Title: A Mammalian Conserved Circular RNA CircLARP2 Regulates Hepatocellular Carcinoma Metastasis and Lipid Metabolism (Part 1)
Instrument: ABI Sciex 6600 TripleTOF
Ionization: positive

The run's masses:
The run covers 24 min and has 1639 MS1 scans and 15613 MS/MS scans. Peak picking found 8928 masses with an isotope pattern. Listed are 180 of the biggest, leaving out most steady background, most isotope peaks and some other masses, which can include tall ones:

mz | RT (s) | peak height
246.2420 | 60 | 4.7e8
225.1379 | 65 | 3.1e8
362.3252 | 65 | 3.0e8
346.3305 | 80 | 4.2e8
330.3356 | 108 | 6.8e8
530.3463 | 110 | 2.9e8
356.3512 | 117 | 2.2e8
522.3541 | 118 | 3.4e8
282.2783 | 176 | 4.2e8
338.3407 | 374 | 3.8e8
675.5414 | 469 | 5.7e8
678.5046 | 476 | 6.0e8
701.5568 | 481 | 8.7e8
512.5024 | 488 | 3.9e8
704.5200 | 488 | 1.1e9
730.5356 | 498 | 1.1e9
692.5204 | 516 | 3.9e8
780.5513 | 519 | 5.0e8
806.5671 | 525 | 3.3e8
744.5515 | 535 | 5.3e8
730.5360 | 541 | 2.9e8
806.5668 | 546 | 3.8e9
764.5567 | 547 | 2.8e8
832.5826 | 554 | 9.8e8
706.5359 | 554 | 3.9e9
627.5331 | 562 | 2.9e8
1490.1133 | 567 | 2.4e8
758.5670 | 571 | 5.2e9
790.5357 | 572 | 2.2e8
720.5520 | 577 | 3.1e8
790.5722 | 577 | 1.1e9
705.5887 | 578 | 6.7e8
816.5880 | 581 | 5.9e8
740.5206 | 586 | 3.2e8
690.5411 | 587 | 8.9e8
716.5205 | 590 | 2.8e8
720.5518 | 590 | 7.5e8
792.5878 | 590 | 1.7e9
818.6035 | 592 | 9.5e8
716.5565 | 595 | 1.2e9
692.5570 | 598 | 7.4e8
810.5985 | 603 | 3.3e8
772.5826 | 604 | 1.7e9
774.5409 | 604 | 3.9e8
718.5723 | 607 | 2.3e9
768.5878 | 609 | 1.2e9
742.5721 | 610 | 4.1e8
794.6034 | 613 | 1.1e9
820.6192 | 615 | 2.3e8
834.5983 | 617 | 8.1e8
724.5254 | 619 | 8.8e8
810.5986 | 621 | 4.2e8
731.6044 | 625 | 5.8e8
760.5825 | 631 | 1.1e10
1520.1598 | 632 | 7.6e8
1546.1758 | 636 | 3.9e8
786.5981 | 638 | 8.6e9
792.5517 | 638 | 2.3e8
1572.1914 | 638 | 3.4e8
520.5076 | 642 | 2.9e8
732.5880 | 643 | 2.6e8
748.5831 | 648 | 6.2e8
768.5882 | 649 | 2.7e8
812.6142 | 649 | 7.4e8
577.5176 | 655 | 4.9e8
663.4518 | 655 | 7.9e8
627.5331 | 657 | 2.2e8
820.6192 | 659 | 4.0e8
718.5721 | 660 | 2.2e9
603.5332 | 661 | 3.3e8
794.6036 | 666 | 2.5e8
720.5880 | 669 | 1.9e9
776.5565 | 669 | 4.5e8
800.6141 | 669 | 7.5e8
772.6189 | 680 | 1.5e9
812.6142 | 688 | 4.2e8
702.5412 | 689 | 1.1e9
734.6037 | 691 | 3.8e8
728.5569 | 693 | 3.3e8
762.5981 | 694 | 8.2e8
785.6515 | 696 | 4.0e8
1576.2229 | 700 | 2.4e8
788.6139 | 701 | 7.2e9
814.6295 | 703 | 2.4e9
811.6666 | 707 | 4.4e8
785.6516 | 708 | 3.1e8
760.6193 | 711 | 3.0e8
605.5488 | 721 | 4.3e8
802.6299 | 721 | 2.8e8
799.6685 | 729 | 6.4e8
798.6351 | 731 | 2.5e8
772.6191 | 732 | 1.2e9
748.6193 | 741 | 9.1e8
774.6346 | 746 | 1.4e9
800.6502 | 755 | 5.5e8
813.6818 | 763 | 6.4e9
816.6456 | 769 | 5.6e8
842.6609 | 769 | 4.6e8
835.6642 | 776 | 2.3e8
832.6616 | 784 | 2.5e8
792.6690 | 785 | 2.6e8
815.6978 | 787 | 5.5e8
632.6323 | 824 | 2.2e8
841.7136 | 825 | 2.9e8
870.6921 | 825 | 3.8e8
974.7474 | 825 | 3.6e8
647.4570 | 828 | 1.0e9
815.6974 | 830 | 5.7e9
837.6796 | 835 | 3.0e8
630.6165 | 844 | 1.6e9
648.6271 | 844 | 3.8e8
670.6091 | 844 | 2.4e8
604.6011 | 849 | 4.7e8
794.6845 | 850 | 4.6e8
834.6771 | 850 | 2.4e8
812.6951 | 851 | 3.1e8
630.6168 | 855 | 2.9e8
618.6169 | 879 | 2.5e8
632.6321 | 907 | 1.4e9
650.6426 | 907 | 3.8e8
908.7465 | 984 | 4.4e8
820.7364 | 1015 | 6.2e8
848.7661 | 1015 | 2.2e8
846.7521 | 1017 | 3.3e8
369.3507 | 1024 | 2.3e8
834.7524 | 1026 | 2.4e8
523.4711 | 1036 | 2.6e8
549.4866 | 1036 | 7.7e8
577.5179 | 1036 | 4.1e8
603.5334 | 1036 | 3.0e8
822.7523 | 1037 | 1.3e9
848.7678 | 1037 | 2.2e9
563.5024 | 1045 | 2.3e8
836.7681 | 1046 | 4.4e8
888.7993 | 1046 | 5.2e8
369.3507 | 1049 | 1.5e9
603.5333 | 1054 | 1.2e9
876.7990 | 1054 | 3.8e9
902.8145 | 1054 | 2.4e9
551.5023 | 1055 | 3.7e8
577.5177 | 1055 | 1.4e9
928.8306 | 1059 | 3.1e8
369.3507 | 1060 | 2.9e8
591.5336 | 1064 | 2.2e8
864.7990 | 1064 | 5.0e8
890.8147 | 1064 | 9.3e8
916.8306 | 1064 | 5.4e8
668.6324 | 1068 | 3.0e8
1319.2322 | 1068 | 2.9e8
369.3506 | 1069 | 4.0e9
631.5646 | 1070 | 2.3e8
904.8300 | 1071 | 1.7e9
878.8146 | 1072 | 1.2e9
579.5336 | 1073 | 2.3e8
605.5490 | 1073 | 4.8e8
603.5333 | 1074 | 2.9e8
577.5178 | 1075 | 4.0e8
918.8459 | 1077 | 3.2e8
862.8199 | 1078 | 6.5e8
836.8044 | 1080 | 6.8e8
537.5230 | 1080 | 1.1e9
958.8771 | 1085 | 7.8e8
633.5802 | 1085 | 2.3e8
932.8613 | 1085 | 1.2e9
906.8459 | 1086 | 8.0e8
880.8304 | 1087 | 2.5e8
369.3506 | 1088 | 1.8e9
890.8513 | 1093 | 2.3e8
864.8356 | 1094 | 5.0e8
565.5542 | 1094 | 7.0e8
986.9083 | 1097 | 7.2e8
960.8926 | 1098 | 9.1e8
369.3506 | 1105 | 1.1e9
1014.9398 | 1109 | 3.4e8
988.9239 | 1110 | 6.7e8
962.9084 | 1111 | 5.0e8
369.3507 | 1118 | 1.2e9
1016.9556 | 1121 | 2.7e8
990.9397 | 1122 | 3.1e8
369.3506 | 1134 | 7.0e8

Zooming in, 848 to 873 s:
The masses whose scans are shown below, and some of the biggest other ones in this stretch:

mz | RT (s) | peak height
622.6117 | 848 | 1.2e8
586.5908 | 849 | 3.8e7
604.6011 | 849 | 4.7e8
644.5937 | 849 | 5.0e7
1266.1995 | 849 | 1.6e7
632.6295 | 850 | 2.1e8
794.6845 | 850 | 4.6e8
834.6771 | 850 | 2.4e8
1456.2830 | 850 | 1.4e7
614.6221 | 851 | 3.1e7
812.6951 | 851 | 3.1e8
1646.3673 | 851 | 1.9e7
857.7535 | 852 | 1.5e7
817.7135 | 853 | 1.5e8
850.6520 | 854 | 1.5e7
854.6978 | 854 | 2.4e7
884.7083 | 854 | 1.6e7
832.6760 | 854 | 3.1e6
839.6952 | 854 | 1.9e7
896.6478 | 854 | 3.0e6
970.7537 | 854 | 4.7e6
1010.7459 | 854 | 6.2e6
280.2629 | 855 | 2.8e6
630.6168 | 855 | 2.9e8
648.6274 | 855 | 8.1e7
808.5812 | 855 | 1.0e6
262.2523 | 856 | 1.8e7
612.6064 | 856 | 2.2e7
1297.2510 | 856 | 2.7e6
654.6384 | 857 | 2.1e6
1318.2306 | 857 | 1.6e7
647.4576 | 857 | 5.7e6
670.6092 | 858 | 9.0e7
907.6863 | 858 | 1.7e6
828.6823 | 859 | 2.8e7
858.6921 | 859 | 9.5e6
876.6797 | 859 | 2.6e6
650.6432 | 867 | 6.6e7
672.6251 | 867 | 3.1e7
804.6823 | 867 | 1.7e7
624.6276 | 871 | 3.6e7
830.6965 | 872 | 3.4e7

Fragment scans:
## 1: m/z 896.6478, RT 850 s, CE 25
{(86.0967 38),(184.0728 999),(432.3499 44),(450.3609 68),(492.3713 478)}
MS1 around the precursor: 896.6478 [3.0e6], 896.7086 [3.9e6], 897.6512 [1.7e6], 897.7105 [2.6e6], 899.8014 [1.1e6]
Likely the lipid PC 41:1 (C49H96NO8P, [M+K]+). This ion alone may not settle the call. Confidence 0.78. The spectrum may be mixed.

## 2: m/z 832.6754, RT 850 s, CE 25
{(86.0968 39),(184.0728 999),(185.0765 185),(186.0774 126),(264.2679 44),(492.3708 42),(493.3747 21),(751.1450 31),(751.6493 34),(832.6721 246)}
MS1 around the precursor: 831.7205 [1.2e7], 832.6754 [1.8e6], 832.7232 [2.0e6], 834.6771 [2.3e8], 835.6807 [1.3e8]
Lipid PC 39:0 (C47H94NO8P, [M+H]+); chains and positions are not fixed. Confidence 0.98.
Assigned peaks:
184.0728 C5H15NO4P+
264.2679 C18H34N+
832.6721 C47H95NO8P+ (precursor)

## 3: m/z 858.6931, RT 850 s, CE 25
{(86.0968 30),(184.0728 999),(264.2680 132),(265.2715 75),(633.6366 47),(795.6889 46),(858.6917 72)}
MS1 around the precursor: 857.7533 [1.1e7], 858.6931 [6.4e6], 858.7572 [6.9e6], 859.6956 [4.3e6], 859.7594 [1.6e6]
Likely the lipid PC 41:1 (C49H96NO8P, [M+H]+). Confidence 0.86. The spectrum may be mixed.
Assigned peaks:
184.0728 C5H15NO4P+
264.2680 C18H34N+
858.6917 C49H97NO8P+ (precursor)

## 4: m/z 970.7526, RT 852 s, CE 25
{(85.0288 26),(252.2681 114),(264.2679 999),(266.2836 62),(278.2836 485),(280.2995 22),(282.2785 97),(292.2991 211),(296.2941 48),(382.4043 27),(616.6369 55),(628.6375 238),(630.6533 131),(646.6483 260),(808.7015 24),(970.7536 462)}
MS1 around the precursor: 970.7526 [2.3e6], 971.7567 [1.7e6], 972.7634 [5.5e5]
Ion C55H104NO12+, likely [M+H-H2O]+ of C55H105NO13; structure open. Confidence 0.97.
Assigned peaks:
252.2681 C17H34N+
264.2679 C18H34N+
266.2836 C18H36N+
278.2836 C19H36N+
282.2785 C18H36NO+
292.2991 C20H38N+
296.2941 C19H38NO+
628.6375 C43H82NO+
630.6533 C43H84NO+
646.6483 C43H84NO2+
970.7536 C55H104NO12+ (precursor)

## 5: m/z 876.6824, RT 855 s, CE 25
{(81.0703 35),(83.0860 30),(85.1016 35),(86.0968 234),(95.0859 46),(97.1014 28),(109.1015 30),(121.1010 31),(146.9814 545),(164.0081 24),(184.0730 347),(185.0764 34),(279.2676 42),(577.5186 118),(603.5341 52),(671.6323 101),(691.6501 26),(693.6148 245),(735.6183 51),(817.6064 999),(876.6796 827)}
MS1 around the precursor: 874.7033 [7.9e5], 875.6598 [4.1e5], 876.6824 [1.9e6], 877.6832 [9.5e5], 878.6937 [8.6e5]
Ion C50H96NNaO7P+, likely [M+Na]+ of C50H96NO7P; structure open. Confidence 0.73. Class: Glycerophospholipids.
Assigned peaks:
86.0968 C5H12N+
95.0859 C7H11+
146.9814 C2H5NaO4P+
279.2676 C19H35O+
817.6064 C47H87NaO7P+
876.6796 C50H96NNaO7P+ (precursor)

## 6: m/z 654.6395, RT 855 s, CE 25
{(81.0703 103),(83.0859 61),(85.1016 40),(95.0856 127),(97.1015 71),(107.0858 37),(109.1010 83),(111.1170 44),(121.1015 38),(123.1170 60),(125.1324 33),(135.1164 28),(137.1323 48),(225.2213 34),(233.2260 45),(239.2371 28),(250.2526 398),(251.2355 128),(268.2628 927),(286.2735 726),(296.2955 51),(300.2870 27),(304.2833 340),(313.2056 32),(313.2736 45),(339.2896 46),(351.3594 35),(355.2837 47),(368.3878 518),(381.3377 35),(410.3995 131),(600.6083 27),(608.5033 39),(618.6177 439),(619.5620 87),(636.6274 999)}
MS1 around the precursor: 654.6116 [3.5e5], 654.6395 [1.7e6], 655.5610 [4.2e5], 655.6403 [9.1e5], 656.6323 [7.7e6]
Ion C41H84NO4+, likely [M+H]+ of C41H83NO4; structure open. Confidence 0.99.
Assigned peaks:
81.0703 C6H9+
83.0859 C6H11+
85.1016 C6H13+
95.0856 C7H11+
97.1015 C7H13+
109.1010 C8H13+
111.1170 C8H15+
123.1170 C9H15+
137.1323 C10H17+
233.2260 C17H29+
250.2526 C17H32N+
268.2628 C17H34NO+
286.2735 C17H36NO2+
296.2955 C19H38NO+
313.2736 C19H37O3+
339.2896 C21H39O3+
355.2837 C21H39O4+
368.3878 C24H50NO+
410.3995 C26H52NO2+
618.6177 C41H80NO2+
636.6274 C41H82NO3+

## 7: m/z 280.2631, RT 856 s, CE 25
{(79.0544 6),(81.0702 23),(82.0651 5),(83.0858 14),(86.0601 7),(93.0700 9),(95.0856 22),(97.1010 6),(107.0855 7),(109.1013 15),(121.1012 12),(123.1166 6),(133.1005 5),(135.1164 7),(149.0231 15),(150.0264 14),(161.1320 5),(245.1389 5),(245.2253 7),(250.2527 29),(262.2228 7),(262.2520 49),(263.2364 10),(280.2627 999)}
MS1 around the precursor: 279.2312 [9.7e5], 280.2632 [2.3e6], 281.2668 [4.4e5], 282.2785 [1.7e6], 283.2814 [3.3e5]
Ion formula C18H34NO+; adduct and structure open. Confidence 1.00.
Assigned peaks:
79.0544 C6H7+
81.0702 C6H9+
82.0651 C5H8N+
83.0858 C6H11+
86.0601 C4H8NO+
93.0700 C7H9+
95.0856 C7H11+
97.1010 C7H13+
107.0855 C8H11+
109.1013 C8H13+
121.1012 C9H13+
123.1166 C9H15+
133.1005 C10H13+
135.1164 C10H15+
250.2527 C17H32N+
263.2364 C18H31O+
280.2627 C18H34NO+ (precursor)

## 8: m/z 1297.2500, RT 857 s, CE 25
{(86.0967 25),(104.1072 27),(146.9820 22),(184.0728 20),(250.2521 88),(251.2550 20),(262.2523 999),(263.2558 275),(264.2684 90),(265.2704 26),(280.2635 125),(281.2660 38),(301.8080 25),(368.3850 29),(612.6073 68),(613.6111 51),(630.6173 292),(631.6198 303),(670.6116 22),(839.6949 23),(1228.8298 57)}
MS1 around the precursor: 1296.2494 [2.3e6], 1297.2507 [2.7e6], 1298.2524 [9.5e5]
Tentative composition C84H163N2O6+. The selected precursor is its M+1 isotope peak. Confidence 0.88.

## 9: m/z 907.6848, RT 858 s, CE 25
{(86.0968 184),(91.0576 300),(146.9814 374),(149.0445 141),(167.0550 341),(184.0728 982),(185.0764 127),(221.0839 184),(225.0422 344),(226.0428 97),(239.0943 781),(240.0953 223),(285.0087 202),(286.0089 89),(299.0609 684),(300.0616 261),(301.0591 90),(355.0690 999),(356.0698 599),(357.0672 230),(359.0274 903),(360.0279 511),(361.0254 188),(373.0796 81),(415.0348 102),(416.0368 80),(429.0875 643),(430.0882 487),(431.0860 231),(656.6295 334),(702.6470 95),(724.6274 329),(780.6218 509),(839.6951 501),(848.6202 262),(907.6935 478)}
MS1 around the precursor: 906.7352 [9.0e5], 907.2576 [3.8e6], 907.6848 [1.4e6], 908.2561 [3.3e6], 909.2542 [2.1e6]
Likely siloxane background ion. Confidence 0.95. The spectrum may be mixed.

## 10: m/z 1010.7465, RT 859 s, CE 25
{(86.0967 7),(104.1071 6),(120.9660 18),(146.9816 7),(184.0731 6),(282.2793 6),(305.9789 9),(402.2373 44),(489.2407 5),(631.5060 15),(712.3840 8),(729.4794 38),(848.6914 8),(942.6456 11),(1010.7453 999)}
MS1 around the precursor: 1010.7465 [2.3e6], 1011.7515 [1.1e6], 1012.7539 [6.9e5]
Lipid Hex2Cer 43:1;O2 (C55H105NO13, [M+Na]+); chains and positions are not fixed. This ion alone may not settle the call. Confidence 0.93.
Assigned peaks:
86.0967 C5H12N+
104.1071 C5H14NO+
282.2793 C18H36NO+
729.4794 C39H69O12+
1010.7453 C55H105NNaO13+ (precursor)

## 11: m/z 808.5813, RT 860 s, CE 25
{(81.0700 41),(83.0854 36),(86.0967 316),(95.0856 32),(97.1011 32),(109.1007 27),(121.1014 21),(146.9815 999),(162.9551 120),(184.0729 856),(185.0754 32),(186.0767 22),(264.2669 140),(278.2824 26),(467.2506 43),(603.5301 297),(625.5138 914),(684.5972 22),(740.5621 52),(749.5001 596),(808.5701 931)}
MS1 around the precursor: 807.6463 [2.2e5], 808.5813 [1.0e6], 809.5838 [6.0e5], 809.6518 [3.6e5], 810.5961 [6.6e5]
Ion C44H84NNaO8P+, likely [M+Na]+ of C44H84NO8P; structure open. Confidence 0.71.
Assigned peaks:
81.0700 C6H9+
86.0967 C5H12N+
146.9815 C2H5NaO4P+
264.2669 C16H35NNa+

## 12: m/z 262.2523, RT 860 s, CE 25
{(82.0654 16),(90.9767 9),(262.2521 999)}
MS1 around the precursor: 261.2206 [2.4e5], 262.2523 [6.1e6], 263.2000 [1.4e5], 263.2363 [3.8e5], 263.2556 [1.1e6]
Ion formula C18H32N+; adduct and structure open. Confidence 0.94.
Assigned peaks:
82.0654 C5H8N+
262.2521 C18H32N+ (precursor)

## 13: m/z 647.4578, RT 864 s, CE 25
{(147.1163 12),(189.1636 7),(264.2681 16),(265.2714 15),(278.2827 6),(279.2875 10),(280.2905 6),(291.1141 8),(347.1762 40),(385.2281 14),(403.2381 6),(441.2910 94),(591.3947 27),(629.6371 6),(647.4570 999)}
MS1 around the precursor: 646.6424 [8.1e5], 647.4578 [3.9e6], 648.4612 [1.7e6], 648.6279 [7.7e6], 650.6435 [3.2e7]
Ion C42H64O3P+, likely [M+H]+ of C42H63O3P; structure open. Confidence 0.84.
Assigned peaks:
147.1163 C11H15+
189.1636 C14H21+
291.1141 C16H20O3P+
347.1762 C20H28O3P+
591.3947 C38H56O3P+
647.4570 C42H64O3P+ (precursor)

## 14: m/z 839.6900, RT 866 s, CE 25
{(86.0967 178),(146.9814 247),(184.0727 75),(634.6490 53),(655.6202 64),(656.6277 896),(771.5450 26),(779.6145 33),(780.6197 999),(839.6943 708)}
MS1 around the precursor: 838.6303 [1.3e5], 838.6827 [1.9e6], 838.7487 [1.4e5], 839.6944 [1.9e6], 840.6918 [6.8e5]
Losses from the precursor: C3H9N to 780.6197. By mass alone: 86.0967 C5H12N+.

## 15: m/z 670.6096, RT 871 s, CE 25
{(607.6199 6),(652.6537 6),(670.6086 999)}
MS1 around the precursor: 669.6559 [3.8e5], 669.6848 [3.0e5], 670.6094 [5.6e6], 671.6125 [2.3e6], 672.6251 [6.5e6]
Ion formula C42H81NNaO3+; adduct and structure open. This ion alone may not settle the call.

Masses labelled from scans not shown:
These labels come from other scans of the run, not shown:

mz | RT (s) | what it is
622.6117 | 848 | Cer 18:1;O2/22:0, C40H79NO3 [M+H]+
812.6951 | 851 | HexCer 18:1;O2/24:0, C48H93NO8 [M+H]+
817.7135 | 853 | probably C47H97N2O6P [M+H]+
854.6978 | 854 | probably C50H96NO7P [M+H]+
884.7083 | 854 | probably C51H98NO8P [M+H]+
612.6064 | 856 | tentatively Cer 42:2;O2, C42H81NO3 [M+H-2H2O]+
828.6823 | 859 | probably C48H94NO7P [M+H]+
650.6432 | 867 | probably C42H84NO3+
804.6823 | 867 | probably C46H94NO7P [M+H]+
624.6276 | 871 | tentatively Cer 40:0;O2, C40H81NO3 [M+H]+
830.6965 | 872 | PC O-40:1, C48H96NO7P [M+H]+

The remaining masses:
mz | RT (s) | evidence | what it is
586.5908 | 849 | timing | probably [M+H-2H2O]+ of the molecule that gives 622.6117 (Cer 18:1;O2/22:0)
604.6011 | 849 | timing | probably [M+H-H2O]+ of the molecule that gives 622.6117 (Cer 18:1;O2/22:0)
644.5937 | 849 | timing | probably [M+Na]+ of the molecule that gives 622.6117 (Cer 18:1;O2/22:0)
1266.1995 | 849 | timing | probably [2M+Na]+ of the molecule that gives 622.6117 (Cer 18:1;O2/22:0)
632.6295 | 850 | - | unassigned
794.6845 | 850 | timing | probably [M+H-H2O]+ of the molecule that gives 812.6951 (HexCer 18:1;O2/24:0)
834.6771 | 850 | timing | probably [M+Na]+ of the molecule that gives 812.6951 (HexCer 18:1;O2/24:0)
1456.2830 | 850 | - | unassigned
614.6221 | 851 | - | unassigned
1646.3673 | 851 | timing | probably [2M+Na]+ of the molecule that gives 812.6951 (HexCer 18:1;O2/24:0)
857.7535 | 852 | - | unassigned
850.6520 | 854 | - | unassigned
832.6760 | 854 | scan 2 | PC 39:0, C47H94NO8P [M+H]+
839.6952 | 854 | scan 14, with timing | probably [M+Na]+ of the molecule that gives 817.7135 (C47H97N2O6P)
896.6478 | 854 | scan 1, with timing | probably [M+K]+ of the molecule that gives 858.6921 (likely PC 41:1)
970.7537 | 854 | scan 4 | probably C55H105NO13 [M+H-H2O]+
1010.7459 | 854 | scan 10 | likely Hex2Cer 43:1;O2, C55H105NO13 [M+Na]+
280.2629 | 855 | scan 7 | C18H34NO+
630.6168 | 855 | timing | probably [M+H-H2O]+ of the molecule that gives 612.6064 (tentatively Cer 42:2;O2)
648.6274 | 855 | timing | probably [M+H]+ of the molecule that gives 612.6064 (tentatively Cer 42:2;O2)
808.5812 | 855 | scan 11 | probably C44H84NO8P [M+Na]+
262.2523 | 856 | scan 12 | C18H32N+
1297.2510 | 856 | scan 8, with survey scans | probably an isotope peak of 1296.2478
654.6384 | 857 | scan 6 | probably C41H83NO4 [M+H]+
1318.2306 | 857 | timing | probably [2M+Na]+ of the molecule that gives 612.6064 (tentatively Cer 42:2;O2)
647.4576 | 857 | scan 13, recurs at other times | probably C42H63O3P [M+H]+ (perhaps background, or a peak's tail)
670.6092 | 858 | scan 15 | probably C42H81NNaO3+
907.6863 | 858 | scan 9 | probably a siloxane background ion
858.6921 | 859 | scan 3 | likely PC 41:1, C49H96NO8P [M+H]+ (the spectrum may be mixed)
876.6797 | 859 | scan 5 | probably C50H96NO7P [M+Na]+
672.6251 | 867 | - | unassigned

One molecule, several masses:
- At 848 s, 5 masses probably come from one molecule, Cer 18:1;O2/22:0 (C40H79NO3): 622.6117 [M+H]+, 644.5937 [M+Na]+, 604.6011 [M+H-H2O]+, 586.5908 [M+H-2H2O]+ and 1266.1995 [2M+Na]+.
- At 851 s, 4 masses probably come from one molecule, HexCer 18:1;O2/24:0 (C48H93NO8): 812.6951 [M+H]+, 834.6771 [M+Na]+, 794.6845 [M+H-H2O]+ and 1646.3673 [2M+Na]+.
- At 853 s, 2 masses probably come from one molecule, C47H97N2O6P: 817.7135 [M+H]+ and 839.6952 [M+Na]+.
- At 856 s, 4 masses probably come from one molecule, tentatively Cer 42:2;O2 (C42H81NO3): 612.6064 [M+H-2H2O]+, 648.6274 [M+H]+, 630.6168 [M+H-H2O]+ and 1318.2306 [2M+Na]+.
- At 859 s, 2 masses probably come from one molecule, likely PC 41:1 (C49H96NO8P): 858.6921 [M+H]+ and 896.6478 [M+K]+.